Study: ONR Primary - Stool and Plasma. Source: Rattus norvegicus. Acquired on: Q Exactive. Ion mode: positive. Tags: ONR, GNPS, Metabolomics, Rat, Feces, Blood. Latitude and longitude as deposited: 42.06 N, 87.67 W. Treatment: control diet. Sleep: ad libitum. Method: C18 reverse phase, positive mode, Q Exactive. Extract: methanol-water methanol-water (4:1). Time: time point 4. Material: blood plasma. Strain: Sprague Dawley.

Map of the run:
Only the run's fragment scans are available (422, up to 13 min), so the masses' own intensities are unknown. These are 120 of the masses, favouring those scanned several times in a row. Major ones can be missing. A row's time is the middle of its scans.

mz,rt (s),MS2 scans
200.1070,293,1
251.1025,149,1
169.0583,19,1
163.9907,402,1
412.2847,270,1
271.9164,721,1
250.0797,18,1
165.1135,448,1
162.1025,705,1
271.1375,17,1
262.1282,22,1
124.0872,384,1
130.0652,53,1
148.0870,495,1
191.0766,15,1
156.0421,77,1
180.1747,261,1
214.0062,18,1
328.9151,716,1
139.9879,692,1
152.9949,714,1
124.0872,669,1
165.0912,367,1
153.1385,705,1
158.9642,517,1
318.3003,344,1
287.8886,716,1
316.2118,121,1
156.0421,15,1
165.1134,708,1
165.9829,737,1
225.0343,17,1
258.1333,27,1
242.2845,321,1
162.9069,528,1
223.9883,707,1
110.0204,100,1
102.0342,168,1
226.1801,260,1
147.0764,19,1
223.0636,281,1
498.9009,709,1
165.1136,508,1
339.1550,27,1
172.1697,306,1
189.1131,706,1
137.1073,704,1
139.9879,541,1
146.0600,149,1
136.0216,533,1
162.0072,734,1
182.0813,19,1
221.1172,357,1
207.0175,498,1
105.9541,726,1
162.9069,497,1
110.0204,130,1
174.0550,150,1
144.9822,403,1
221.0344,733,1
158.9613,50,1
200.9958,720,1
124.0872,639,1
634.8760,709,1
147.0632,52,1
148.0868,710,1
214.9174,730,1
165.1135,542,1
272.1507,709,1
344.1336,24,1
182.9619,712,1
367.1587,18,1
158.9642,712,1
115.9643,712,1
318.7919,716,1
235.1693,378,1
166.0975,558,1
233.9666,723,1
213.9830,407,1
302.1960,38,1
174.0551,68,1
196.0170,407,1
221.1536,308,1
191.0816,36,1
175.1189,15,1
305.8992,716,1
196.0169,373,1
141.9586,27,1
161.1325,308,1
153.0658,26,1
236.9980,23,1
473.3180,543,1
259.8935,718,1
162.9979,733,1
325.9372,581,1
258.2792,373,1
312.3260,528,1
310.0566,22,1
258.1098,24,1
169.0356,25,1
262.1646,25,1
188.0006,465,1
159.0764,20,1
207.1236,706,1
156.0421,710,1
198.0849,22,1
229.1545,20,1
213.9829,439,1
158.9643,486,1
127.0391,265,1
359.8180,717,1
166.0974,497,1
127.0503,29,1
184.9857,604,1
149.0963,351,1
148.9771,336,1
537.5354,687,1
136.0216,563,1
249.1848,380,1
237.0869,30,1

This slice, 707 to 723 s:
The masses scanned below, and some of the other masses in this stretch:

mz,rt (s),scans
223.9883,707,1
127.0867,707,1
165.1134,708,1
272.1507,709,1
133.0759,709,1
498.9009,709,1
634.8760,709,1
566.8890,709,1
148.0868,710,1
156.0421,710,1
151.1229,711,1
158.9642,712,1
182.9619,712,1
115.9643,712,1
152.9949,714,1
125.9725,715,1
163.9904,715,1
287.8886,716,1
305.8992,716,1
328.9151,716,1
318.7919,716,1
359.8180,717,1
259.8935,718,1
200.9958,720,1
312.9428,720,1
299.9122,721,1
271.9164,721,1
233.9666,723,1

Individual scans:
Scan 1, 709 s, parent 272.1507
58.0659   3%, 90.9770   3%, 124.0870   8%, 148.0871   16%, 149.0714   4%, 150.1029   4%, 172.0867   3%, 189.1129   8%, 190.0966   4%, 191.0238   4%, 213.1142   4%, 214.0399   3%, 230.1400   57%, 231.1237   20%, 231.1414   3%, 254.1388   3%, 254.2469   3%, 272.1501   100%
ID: Best ion formula, uncertain: C14H18N5O+. Another ion of the same compound would help confirm this. (p = 0.76).
Peak formulas, by exact mass:
m/z 58.0659 C3H8N+
m/z 124.0870 C6H10N3+
m/z 148.0871 C8H10N3+
m/z 149.0714 C8H9N2O+
m/z 150.1029 C8H12N3+
m/z 172.0867 C10H10N3+
m/z 189.1129 C10H13N4+ (C4H5NO lost)
m/z 213.1142 C12H13N4+ (C2H5NO lost)
m/z 230.1400 C12H16N5+ (C2H2O lost)
m/z 231.1237 C12H15N4O+ (C2H3N lost)
m/z 272.1501 C14H18N5O+ precursor

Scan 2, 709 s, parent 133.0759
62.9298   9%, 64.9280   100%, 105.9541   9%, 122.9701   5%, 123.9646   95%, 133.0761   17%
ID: Best ion formula, uncertain: C8H9N2+. May be an in-source fragment. Some main peaks are unassigned, so the spectrum may be mixed.

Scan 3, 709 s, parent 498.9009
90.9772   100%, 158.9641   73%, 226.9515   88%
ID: Likely salt cluster ion. (p = 0.96)

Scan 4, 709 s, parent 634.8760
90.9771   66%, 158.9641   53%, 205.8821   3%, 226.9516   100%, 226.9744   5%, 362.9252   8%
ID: Likely salt cluster ion. (p = 0.80)

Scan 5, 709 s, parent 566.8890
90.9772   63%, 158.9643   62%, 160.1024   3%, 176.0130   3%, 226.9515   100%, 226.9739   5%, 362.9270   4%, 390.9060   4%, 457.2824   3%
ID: Likely salt cluster ion. (p = 0.80)

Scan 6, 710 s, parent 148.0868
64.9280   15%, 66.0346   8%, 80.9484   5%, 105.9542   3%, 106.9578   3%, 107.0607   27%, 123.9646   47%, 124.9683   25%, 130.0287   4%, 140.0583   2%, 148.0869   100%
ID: Best ion formula, uncertain: C8H10N3+.

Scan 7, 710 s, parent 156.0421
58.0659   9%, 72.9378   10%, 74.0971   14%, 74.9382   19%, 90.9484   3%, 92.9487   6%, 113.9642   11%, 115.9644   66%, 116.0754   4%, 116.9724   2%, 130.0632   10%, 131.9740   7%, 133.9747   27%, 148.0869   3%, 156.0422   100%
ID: Likely inorganic or metal-containing ion. (p = 0.80)

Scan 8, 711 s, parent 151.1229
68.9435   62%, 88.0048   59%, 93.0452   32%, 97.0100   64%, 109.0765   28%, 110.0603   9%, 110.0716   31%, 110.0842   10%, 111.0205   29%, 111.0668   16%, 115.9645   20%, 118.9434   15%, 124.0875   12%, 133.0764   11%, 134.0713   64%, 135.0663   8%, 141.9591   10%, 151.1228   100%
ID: Best ion formula, uncertain: C9H15N2+. This spectrum alone may not be enough to confirm it. Some main peaks are unassigned, so the spectrum may be mixed.

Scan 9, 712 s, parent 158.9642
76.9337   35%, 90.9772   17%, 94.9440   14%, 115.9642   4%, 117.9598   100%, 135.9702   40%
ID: Likely salt cluster ion. (p = 0.80)

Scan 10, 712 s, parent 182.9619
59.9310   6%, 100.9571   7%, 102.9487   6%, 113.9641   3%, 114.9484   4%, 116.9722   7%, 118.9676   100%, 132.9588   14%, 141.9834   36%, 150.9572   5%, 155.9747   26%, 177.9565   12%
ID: Likely inorganic or metal-containing ion. (p = 0.80)

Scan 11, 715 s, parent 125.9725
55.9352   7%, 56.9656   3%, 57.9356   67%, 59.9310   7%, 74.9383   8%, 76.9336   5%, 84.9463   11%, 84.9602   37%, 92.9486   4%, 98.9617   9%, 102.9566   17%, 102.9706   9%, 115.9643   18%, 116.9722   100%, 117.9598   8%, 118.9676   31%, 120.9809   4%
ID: Likely inorganic or metal-containing ion. (p = 0.80)

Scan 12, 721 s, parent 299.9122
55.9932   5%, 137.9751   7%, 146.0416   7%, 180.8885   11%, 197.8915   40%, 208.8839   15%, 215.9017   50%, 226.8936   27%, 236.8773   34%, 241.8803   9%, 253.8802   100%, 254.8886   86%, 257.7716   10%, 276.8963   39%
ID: Likely inorganic or metal-containing ion. (p = 0.80)

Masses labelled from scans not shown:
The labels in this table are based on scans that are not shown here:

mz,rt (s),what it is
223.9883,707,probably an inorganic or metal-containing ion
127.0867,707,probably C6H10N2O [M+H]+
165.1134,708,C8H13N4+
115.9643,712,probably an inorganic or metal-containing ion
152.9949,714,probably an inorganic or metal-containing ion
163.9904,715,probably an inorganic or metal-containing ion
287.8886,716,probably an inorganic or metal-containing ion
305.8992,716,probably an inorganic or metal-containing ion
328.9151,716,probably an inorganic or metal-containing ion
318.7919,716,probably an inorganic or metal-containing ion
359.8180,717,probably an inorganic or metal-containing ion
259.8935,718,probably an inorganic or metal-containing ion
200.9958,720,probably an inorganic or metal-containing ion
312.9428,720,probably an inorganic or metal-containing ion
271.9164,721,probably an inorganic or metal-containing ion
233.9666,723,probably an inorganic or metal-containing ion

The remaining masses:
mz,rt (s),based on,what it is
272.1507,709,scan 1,tentatively C14H18N5O+
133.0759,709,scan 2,tentatively C8H9N2+ (the spectrum may be mixed)
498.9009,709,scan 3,probably a salt cluster ion
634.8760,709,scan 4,probably a salt cluster ion
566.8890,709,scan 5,probably a salt cluster ion
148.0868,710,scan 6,tentatively C8H10N3+
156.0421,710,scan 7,probably an inorganic or metal-containing ion
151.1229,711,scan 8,tentatively C9H15N2+ (the spectrum may be mixed)
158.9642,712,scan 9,probably a salt cluster ion
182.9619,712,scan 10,probably an inorganic or metal-containing ion
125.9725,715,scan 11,probably an inorganic or metal-containing ion
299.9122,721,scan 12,probably an inorganic or metal-containing ion